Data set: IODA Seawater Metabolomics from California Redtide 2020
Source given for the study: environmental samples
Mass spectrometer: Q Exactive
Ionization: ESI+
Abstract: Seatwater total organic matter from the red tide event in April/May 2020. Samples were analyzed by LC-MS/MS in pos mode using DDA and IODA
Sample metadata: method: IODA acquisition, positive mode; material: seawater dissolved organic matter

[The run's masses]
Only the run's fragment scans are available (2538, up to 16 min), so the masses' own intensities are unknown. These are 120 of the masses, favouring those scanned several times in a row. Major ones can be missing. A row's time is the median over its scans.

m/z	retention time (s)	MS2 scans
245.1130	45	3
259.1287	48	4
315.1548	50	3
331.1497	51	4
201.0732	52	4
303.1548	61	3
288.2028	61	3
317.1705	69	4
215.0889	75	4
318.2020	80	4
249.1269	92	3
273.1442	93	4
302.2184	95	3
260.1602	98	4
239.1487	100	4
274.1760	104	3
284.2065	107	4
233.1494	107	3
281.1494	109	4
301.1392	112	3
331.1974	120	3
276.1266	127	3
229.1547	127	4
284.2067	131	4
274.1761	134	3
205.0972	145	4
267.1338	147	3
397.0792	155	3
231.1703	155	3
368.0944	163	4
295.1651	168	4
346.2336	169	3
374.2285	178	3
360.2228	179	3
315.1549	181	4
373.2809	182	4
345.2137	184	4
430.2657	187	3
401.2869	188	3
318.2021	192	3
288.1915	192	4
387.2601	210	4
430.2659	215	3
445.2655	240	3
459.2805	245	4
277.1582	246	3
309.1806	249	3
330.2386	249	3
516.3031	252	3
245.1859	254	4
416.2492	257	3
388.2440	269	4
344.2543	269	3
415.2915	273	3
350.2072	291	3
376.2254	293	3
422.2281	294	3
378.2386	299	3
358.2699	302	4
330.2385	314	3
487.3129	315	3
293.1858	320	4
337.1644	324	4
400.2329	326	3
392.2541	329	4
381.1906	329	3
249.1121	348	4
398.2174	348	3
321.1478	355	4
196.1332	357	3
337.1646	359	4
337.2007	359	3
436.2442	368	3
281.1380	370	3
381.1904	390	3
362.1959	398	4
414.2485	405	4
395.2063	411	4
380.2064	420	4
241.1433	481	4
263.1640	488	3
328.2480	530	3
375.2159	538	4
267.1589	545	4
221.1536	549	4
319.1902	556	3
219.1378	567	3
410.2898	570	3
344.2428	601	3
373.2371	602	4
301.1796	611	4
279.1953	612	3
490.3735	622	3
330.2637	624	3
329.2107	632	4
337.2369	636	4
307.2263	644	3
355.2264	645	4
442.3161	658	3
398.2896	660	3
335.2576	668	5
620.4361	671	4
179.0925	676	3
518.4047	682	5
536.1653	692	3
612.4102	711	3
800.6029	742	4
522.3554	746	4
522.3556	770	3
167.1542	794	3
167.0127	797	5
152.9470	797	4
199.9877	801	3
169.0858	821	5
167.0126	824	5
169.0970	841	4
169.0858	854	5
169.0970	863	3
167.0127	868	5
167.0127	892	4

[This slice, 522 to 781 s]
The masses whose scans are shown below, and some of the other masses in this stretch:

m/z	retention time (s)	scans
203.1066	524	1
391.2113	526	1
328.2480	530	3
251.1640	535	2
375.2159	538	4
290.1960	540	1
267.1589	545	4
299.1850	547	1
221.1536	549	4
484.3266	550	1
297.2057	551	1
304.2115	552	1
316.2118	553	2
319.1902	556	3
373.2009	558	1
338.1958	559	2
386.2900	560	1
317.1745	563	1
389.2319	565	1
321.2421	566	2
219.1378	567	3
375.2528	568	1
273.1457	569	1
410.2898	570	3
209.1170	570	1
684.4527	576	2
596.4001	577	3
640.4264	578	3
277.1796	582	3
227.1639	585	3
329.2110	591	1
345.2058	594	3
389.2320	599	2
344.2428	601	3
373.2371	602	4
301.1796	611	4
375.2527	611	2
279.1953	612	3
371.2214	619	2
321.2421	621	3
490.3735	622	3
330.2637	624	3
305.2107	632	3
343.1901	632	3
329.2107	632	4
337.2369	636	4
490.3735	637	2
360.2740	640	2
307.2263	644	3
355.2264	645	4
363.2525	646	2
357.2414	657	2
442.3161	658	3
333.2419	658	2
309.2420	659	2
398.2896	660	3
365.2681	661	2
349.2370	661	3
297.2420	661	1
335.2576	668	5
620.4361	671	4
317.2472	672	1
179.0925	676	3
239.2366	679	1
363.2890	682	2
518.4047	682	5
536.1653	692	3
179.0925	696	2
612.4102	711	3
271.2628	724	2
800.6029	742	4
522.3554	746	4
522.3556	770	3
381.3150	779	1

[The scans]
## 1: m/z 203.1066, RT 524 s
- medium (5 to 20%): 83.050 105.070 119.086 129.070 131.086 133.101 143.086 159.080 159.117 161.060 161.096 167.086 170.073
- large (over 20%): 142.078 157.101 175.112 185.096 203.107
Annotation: The ion is C13H15O2+.
Assigned peaks:
- 203.107 C13H15O2+ (precursor)
- 185.096 C13H13O+ loss of H2O
- 175.112 C12H15O+ loss of CO
- 170.073 C12H10O+•
- 167.086 C13H11+ loss of 2 H2O
- 161.096 C11H13O+ loss of C2H2O
- 161.060 C10H9O2+ loss of C3H6
- 159.117 C12H15+ loss of CO2
- 159.080 C11H11O+ loss of C2H4O
- 157.101 C12H13+ loss of CH2O2
- 143.086 C11H11+ loss of C2H4O2
- 142.078 C11H10+•
- 129.070 C10H9+ loss of C3H6O2
- 119.086 C9H11+ loss of C4H4O2
- 105.070 C8H9+ loss of C5H6O2
- 83.050 C5H7O+

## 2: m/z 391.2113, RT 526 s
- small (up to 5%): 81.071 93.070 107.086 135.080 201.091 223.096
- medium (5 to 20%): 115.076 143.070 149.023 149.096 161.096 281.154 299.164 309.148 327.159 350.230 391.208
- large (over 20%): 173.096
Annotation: Likely formula C22H30O6 ([M+H]+, ion C22H31O6+).
Assigned peaks:
- 391.208 C22H31O6+ (precursor)
- 327.159 C20H23O4+
- 309.148 C20H21O3+
- 299.164 C19H23O3+ loss of C3H8O3
- 281.154 C19H21O2+
- 173.096 C12H13O+
- 161.096 C11H13O+
- 149.096 C10H13O+
- 149.023 C8H5O3+
- 143.070 C7H11O3+
- 115.076 C6H11O2+

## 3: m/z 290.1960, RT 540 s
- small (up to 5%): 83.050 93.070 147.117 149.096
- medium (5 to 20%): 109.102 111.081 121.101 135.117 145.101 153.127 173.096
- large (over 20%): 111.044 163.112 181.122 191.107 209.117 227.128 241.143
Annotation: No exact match. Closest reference: 4-Oxododecanedioic acid, O=C(O)CCCCCCCC(=O)CCC(=O)O ([M+NH4]+ 262.1649), shifted by +28.0313 (+C2H4). (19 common, 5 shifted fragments) Formula C14H24O5, [M+NH4]+. Treat the relationship as a lead only.
Assigned peaks:
- 227.128 C12H19O4+
- 209.117 C12H17O3+
- 191.107 C12H15O2+
- 181.122 C11H17O2+
- 173.096 C12H13O+
- 163.112 C11H15O+
- 153.127 C10H17O+
- 149.096 C10H13O+
- 147.117 C11H15+
- 135.117 C10H15+
- 111.081 C7H11O+
- 111.044 C6H7O2+
- 109.102 C8H13+
- 93.070 C7H9+
- 83.050 C5H7O+

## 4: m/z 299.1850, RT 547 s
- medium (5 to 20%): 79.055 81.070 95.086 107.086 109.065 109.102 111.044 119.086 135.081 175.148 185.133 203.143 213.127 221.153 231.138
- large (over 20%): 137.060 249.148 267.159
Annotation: Likely formula C16H26O5 ([M+H]+, ion C16H27O5+).
Chance of each structure for C16H26O5 [M+H]+:
- 0.13 9-(2-methoxy-3,4-dimethyl-5-oxofuran-2-yl)nonanoic acid, COC1(CCCCCCCCC(=O)O)OC(=O)C(C)=C1C (in silico)
- 0.87 other
Assigned peaks:
- 267.159 C15H23O4+ loss of CH4O
- 249.148 C15H21O3+
- 231.138 C15H19O2+
- 221.153 C14H21O2+ loss of C2H6O3
- 213.127 C15H17O+
- 203.143 C14H19O+
- 185.133 C14H17+
- 175.148 C13H19+
- 137.060 C8H9O2+
- 119.086 C9H11+
- 111.044 C6H7O2+
- 109.102 C8H13+
- 109.065 C7H9O+
- 107.086 C8H11+
- 95.086 C7H11+
- 81.070 C6H9+
- 79.055 C6H7+

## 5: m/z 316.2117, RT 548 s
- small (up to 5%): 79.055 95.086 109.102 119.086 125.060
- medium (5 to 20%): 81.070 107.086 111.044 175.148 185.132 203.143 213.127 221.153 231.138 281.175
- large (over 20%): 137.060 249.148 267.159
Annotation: Likely formula C16H26O5 ([M+NH4]+, ion C16H30NO5+).
Chance of each structure for C16H26O5 [M+NH4]+:
- 0.10 9-(2-methoxy-3,4-dimethyl-5-oxofuran-2-yl)nonanoic acid, COC1(CCCCCCCCC(=O)O)OC(=O)C(C)=C1C (in silico)
- 0.90 other
Assigned peaks:
- 281.175 C16H25O4+ loss of H2O + NH3
- 267.159 C15H23O4+
- 249.148 C15H21O3+
- 231.138 C15H19O2+
- 221.153 C14H21O2+
- 213.127 C15H17O+
- 203.143 C14H19O+
- 185.132 C14H17+
- 175.148 C13H19+
- 137.060 C8H9O2+
- 125.060 C7H9O2+
- 111.044 C6H7O2+
- 107.086 C8H11+
- 81.070 C6H9+

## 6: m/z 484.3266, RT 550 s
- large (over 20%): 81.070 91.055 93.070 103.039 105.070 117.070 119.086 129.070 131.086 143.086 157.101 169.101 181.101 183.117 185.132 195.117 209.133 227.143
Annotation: Likely formula C26H42O7 ([M+NH4]+, ion C26H46NO7+).
Assigned peaks:
- 227.143 C16H19O+
- 209.133 C16H17+
- 195.117 C15H15+
- 185.132 C14H17+
- 183.117 C14H15+
- 181.101 C14H13+
- 169.101 C13H13+
- 157.101 C12H13+
- 143.086 C11H11+
- 129.070 C10H9+
- 119.086 C9H11+
- 117.070 C9H9+
- 105.070 C8H9+
- 103.039 C4H7O3+
- 93.070 C7H9+
- 91.055 C7H7+
- 81.070 C6H9+

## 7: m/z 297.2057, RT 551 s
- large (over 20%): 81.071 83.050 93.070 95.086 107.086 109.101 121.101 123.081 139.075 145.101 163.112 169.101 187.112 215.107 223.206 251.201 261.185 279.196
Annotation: The ion is C17H29O4+.
Assigned peaks:
- 279.196 C17H27O3+ loss of H2O
- 261.185 C17H25O2+ loss of 2 H2O
- 251.201 C16H27O2+ loss of CH2O2
- 223.206 C15H27O+ loss of C2H2O3
- 163.112 C11H15O+
- 139.075 C8H11O2+
- 109.101 C8H13+
- 107.086 C8H11+
- 95.086 C7H11+
- 93.070 C7H9+
- 83.050 C5H7O+
- 81.071 C6H9+

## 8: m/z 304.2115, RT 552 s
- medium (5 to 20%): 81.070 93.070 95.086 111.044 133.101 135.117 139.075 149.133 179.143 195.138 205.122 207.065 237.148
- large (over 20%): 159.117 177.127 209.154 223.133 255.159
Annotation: The ion is C15H30NO5+.
Assigned peaks:
- 255.159 C14H23O4+
- 237.148 C14H21O3+
- 223.133 C13H19O3+
- 209.154 C13H21O2+
- 205.122 C13H17O2+
- 195.138 C12H19O2+
- 179.143 C12H19O+
- 177.127 C12H17O+
- 159.117 C12H15+
- 149.133 C11H17+
- 139.075 C8H11O2+
- 135.117 C10H15+
- 111.044 C6H7O2+
- 95.086 C7H11+
- 93.070 C7H9+
- 81.070 C6H9+

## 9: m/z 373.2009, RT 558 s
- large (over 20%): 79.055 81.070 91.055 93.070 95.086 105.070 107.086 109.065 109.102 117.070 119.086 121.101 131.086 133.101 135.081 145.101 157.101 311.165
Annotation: The ion is C22H29O5+.
Assigned peaks:
- 311.165 C20H23O3+ loss of C2H6O2
- 157.101 C12H13+
- 119.086 C9H11+
- 117.070 C9H9+
- 109.102 C8H13+
- 109.065 C7H9O+
- 107.086 C8H11+
- 105.070 C8H9+
- 95.086 C7H11+
- 93.070 C7H9+
- 91.055 C7H7+
- 81.070 C6H9+
- 79.055 C6H7+

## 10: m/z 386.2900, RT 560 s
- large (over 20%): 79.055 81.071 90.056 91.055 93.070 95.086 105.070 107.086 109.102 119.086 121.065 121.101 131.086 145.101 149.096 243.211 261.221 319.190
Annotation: Ion formula probably C21H40NO5+.
Assigned peaks:
- 261.221 C18H29O+
- 243.211 C18H27+
- 149.096 C10H13O+
- 121.065 C8H9O+
- 119.086 C9H11+
- 109.102 C8H13+
- 107.086 C8H11+
- 105.070 C8H9+
- 95.086 C7H11+
- 93.070 C7H9+
- 91.055 C7H7+
- 90.056 C3H8NO2+
- 81.071 C6H9+
- 79.055 C6H7+

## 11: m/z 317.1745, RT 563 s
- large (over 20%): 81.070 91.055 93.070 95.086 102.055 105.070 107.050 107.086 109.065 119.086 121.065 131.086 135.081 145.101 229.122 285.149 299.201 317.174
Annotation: The ion is C19H25O4+.
Assigned peaks:
- 317.174 C19H25O4+ (precursor)
- 285.149 C18H21O3+ loss of CH4O
- 229.122 C15H17O2+ loss of C4H8O2
- 121.065 C8H9O+
- 119.086 C9H11+
- 109.065 C7H9O+
- 107.086 C8H11+
- 107.050 C7H7O+
- 105.070 C8H9+
- 95.086 C7H11+
- 93.070 C7H9+
- 91.055 C7H7+
- 81.070 C6H9+

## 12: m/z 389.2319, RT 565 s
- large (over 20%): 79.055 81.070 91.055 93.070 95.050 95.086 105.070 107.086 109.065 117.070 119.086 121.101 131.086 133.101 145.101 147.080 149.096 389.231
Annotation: Level 3: related to the [M+H]+ ion of Canrenoic acid, CC12CCC(=O)C=C1C=CC1C2CCC2(C)C1CCC2(O)CCC(=O)O, with +CH2O (+30.0106 Da). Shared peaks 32, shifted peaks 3. So [M+H]+ of C23H32O5. The formula is firmer than the structure.
Assigned peaks:
- 389.231 C23H33O5+ (precursor)
- 149.096 C10H13O+
- 119.086 C9H11+
- 117.070 C9H9+
- 109.065 C7H9O+
- 107.086 C8H11+
- 105.070 C8H9+
- 95.086 C7H11+
- 95.050 C6H7O+
- 93.070 C7H9+
- 91.055 C7H7+
- 81.070 C6H9+
- 79.055 C6H7+

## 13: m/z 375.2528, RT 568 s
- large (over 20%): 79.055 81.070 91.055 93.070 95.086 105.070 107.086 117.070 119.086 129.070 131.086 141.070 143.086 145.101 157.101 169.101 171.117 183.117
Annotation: Likely formula C23H34O4 ([M+H]+, ion C23H35O4+).
Assigned peaks:
- 183.117 C14H15+
- 171.117 C13H15+
- 169.101 C13H13+
- 157.101 C12H13+
- 143.086 C11H11+
- 141.070 C11H9+
- 129.070 C10H9+
- 119.086 C9H11+
- 117.070 C9H9+
- 107.086 C8H11+
- 105.070 C8H9+
- 95.086 C7H11+
- 93.070 C7H9+
- 91.055 C7H7+
- 81.070 C6H9+
- 79.055 C6H7+

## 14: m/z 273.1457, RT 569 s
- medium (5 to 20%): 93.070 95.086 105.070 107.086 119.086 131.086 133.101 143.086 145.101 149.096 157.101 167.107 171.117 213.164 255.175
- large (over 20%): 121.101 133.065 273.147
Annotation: Likely formula C15H22O3 ([M+Na]+, ion C15H22NaO3+).
Assigned peaks:
- 273.147 C15H22NaO3+ (precursor)
- 171.117 C13H15+
- 167.107 C10H15O2+
- 157.101 C12H13+
- 149.096 C10H13O+
- 143.086 C11H11+
- 133.065 C9H9O+
- 119.086 C9H11+
- 107.086 C8H11+
- 105.070 C8H9+
- 95.086 C7H11+
- 93.070 C7H9+

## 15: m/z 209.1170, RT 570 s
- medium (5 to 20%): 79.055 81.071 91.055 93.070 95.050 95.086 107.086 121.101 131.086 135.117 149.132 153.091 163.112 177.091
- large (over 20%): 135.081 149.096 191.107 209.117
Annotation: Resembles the [M+H]+ spectrum of a known compound (CC(C(=O)O)=C1CCC2(C)CCC(=O)C(C)C2C1=O, m/z 265.1434); the precursor differs by -C3H4O. (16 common, 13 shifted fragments) So [M+H]+ of C12H16O3. The scaffold is a hypothesis.
Assigned peaks:
- 209.117 C12H17O3+ (precursor)
- 191.107 C12H15O2+ loss of H2O
- 177.091 C11H13O2+ loss of CH4O
- 163.112 C11H15O+ loss of CH2O2
- 149.096 C10H13O+ loss of C2H4O2
- 135.117 C10H15+ loss of C2H2O3
- 107.086 C8H11+
- 95.086 C7H11+
- 95.050 C6H7O+
- 93.070 C7H9+
- 91.055 C7H7+
- 81.071 C6H9+
- 79.055 C6H7+

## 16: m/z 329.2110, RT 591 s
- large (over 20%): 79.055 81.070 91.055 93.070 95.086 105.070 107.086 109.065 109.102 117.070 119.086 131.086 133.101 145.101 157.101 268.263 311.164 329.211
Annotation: The ion is C21H29O3+.
Assigned peaks:
- 329.211 C21H29O3+ (precursor)
- 157.101 C12H13+
- 119.086 C9H11+
- 117.070 C9H9+
- 109.102 C8H13+
- 109.065 C7H9O+
- 107.086 C8H11+
- 105.070 C8H9+
- 95.086 C7H11+
- 93.070 C7H9+
- 91.055 C7H7+
- 81.070 C6H9+
- 79.055 C6H7+

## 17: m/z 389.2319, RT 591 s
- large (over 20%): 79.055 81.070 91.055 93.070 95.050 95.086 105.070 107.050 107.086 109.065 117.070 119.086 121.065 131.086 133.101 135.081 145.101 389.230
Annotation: The ion is C23H33O5+. Another ion of the same compound would help confirm this.
Assigned peaks:
- 389.230 C23H33O5+ (precursor)
- 121.065 C8H9O+
- 119.086 C9H11+
- 117.070 C9H9+
- 109.065 C7H9O+
- 107.086 C8H11+
- 107.050 C7H7O+
- 105.070 C8H9+
- 95.086 C7H11+
- 95.050 C6H7O+
- 93.070 C7H9+
- 91.055 C7H7+
- 81.070 C6H9+
- 79.055 C6H7+

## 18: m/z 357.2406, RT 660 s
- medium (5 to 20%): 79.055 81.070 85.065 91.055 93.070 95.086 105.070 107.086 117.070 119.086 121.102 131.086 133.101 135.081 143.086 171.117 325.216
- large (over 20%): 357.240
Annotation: Level 3: related to the [M+Na]+ ion of 14-(hydroxymethyl)-5,9-dimethyltetracyclo[11.2.1.0,.0,]hexadecan-5-ol, CC1(O)CCCC2(C)C1CCC13CC(CO)C(CCC12)C3, with +C2H2O (+42.0106 Da). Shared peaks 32, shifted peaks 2. Formula C21H34O3, [M+Na]+. The formula is firmer than the structure.
Assigned peaks:
- 357.240 C21H34NaO3+ (precursor)
- 171.117 C13H15+
- 143.086 C11H11+
- 119.086 C9H11+
- 117.070 C9H9+
- 107.086 C8H11+
- 105.070 C8H9+
- 95.086 C7H11+
- 93.070 C7H9+
- 91.055 C7H7+
- 81.070 C6H9+
- 79.055 C6H7+

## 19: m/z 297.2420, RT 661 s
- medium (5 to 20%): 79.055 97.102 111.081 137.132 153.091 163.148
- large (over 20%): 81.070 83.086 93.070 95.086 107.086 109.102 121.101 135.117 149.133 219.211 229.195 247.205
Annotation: Level 3: related to FA 16:1 methyl ester, with +CO (+27.9949 Da). 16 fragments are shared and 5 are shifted. Likely C18H32O3, observed as [M+H]+. The scaffold is a hypothesis.
Assigned peaks:
- 247.205 C17H27O+
- 219.211 C16H27+ loss of C2H6O3
- 163.148 C12H19+
- 153.091 C9H13O2+
- 149.133 C11H17+
- 137.132 C10H17+
- 135.117 C10H15+
- 111.081 C7H11O+
- 109.102 C8H13+
- 107.086 C8H11+
- 97.102 C7H13+
- 95.086 C7H11+
- 93.070 C7H9+
- 83.086 C6H11+
- 81.070 C6H9+

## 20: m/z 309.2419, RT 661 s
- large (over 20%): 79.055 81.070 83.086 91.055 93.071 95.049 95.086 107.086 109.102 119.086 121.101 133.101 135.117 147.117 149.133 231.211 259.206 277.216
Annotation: The ion is C19H33O3+.
Assigned peaks:
- 277.216 C18H29O2+ loss of CH4O
- 259.206 C18H27O+
- 231.211 C17H27+ loss of C2H6O3
- 149.133 C11H17+
- 147.117 C11H15+
- 135.117 C10H15+
- 119.086 C9H11+
- 109.102 C8H13+
- 107.086 C8H11+
- 95.086 C7H11+
- 95.049 C6H7O+
- 93.071 C7H9+
- 91.055 C7H7+
- 83.086 C6H11+
- 81.070 C6H9+
- 79.055 C6H7+

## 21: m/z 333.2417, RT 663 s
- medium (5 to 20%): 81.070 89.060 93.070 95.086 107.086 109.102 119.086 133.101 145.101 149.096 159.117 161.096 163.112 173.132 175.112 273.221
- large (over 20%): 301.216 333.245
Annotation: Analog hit: Prostaglandin A1 | CCCCCC(O)C=CC1C=CC(=O)C1CCCCCCC(=O)O | [M+H-H2O]+ | delta +14.0157 | +CH2. 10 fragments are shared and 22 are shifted. Ion formula C21H33O3+. Most simply one more CH2 (methylated form or homolog), position undetermined. The scaffold is a hypothesis.
Assigned peaks:
- 333.245 C21H33O3+ (precursor)
- 301.216 C20H29O2+ loss of CH4O
- 273.221 C19H29O+ loss of C2H4O2
- 175.112 C12H15O+
- 173.132 C13H17+
- 161.096 C11H13O+
- 159.117 C12H15+
- 149.096 C10H13O+
- 119.086 C9H11+
- 109.102 C8H13+
- 107.086 C8H11+
- 95.086 C7H11+
- 93.070 C7H9+
- 81.070 C6H9+

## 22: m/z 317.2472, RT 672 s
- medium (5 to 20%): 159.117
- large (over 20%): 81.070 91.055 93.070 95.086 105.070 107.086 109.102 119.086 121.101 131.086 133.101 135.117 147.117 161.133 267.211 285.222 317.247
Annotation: The ion is C21H33O2+.
Assigned peaks:
- 317.247 C21H33O2+ (precursor)
- 285.222 C20H29O+ loss of CH4O
- 267.211 C20H27+
- 161.133 C12H17+
- 159.117 C12H15+
- 147.117 C11H15+
- 135.117 C10H15+
- 119.086 C9H11+
- 109.102 C8H13+
- 107.086 C8H11+
- 105.070 C8H9+
- 95.086 C7H11+
- 93.070 C7H9+
- 91.055 C7H7+
- 81.070 C6H9+

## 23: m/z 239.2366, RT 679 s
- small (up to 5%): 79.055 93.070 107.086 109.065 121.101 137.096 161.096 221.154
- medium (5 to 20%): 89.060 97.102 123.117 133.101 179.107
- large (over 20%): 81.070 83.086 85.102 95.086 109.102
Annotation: The ion is C16H31O+. Likely class: Fatty Acyls.
Assigned peaks:
- 123.117 C9H15+
- 109.102 C8H13+
- 97.102 C7H13+
- 95.086 C7H11+
- 85.102 C6H13+
- 83.086 C6H11+
- 81.070 C6H9+
- 79.055 C6H7+

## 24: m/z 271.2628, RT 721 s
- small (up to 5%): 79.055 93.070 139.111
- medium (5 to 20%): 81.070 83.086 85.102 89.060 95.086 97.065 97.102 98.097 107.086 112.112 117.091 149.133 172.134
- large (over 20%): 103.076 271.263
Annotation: Likely formula C17H34O2 ([M+H]+, ion C17H35O2+).
Assigned peaks:
- 271.263 C17H35O2+ (precursor)
- 149.133 C11H17+
- 139.111 C9H15O+
- 117.091 C6H13O2+
- 107.086 C8H11+
- 103.076 C5H11O2+
- 97.102 C7H13+
- 97.065 C6H9O+
- 95.086 C7H11+
- 93.070 C7H9+
- 85.102 C6H13+
- 83.086 C6H11+
- 81.070 C6H9+
- 79.055 C6H7+

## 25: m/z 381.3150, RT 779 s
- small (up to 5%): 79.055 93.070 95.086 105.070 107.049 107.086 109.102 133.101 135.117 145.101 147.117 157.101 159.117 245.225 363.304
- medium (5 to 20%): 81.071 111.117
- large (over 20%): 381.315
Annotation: The ion is C27H41O+. Likely class: Steroids and steroid derivatives.
Assigned peaks:
- 381.315 C27H41O+ (precursor)
- 159.117 C12H15+
- 157.101 C12H13+
- 147.117 C11H15+
- 135.117 C10H15+
- 111.117 C8H15+
- 109.102 C8H13+
- 107.086 C8H11+
- 107.049 C7H7O+
- 105.070 C8H9+
- 95.086 C7H11+
- 93.070 C7H9+
- 81.071 C6H9+
- 79.055 C6H7+

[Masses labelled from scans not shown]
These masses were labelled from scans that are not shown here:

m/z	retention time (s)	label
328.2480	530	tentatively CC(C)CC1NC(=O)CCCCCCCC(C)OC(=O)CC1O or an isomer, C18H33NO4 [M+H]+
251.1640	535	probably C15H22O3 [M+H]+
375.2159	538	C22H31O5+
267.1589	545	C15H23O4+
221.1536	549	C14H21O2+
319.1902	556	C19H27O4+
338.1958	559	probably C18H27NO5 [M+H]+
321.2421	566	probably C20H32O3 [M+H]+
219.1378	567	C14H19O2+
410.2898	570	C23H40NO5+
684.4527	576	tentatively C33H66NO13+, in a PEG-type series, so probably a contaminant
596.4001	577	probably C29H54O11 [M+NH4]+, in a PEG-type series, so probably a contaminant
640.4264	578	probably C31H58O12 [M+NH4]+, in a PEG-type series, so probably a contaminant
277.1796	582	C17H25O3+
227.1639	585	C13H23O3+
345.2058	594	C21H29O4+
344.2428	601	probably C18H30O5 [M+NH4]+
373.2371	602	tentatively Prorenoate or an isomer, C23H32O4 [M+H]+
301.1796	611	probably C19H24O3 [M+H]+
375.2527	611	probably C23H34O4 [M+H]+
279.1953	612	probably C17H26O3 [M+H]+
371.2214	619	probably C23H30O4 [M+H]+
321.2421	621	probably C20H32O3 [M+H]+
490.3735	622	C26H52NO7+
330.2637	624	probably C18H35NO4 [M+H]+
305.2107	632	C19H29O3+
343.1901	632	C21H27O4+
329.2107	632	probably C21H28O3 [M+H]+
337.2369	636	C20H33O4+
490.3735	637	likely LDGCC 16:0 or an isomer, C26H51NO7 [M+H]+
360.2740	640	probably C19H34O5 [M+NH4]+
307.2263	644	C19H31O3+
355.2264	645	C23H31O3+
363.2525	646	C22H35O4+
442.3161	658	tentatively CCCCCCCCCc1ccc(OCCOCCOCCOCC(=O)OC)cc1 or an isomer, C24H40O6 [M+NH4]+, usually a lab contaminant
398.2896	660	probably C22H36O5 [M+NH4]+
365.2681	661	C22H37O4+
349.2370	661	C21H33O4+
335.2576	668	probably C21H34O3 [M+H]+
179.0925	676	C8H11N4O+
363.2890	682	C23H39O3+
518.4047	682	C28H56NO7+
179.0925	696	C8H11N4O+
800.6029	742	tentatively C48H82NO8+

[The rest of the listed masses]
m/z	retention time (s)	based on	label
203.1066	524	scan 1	C13H15O2+
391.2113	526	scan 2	probably C22H30O6 [M+H]+
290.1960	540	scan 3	probably C14H24O5 [M+NH4]+
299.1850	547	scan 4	probably C16H26O5 [M+H]+
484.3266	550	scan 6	probably C26H42O7 [M+NH4]+
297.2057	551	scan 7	C17H29O4+
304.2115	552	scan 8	C15H30NO5+
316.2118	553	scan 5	probably C16H26O5 [M+NH4]+
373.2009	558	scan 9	C22H29O5+
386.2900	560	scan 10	tentatively C21H40NO5+
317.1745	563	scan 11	C19H25O4+
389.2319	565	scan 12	probably C23H32O5 [M+H]+
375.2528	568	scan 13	probably C23H34O4 [M+H]+
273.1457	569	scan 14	probably C15H22O3 [M+Na]+
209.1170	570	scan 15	probably C12H16O3 [M+H]+
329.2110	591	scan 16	C21H29O3+
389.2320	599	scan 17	probably C23H33O5+
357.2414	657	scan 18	probably C21H34O3 [M+Na]+
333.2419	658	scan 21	C21H33O3+
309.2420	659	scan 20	C19H33O3+
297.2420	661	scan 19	probably C18H32O3 [M+H]+
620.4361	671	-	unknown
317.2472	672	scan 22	C21H33O2+
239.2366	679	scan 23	C16H31O+
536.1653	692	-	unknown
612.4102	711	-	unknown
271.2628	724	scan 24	probably C17H34O2 [M+H]+
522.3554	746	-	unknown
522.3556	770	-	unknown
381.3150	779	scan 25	C27H41O+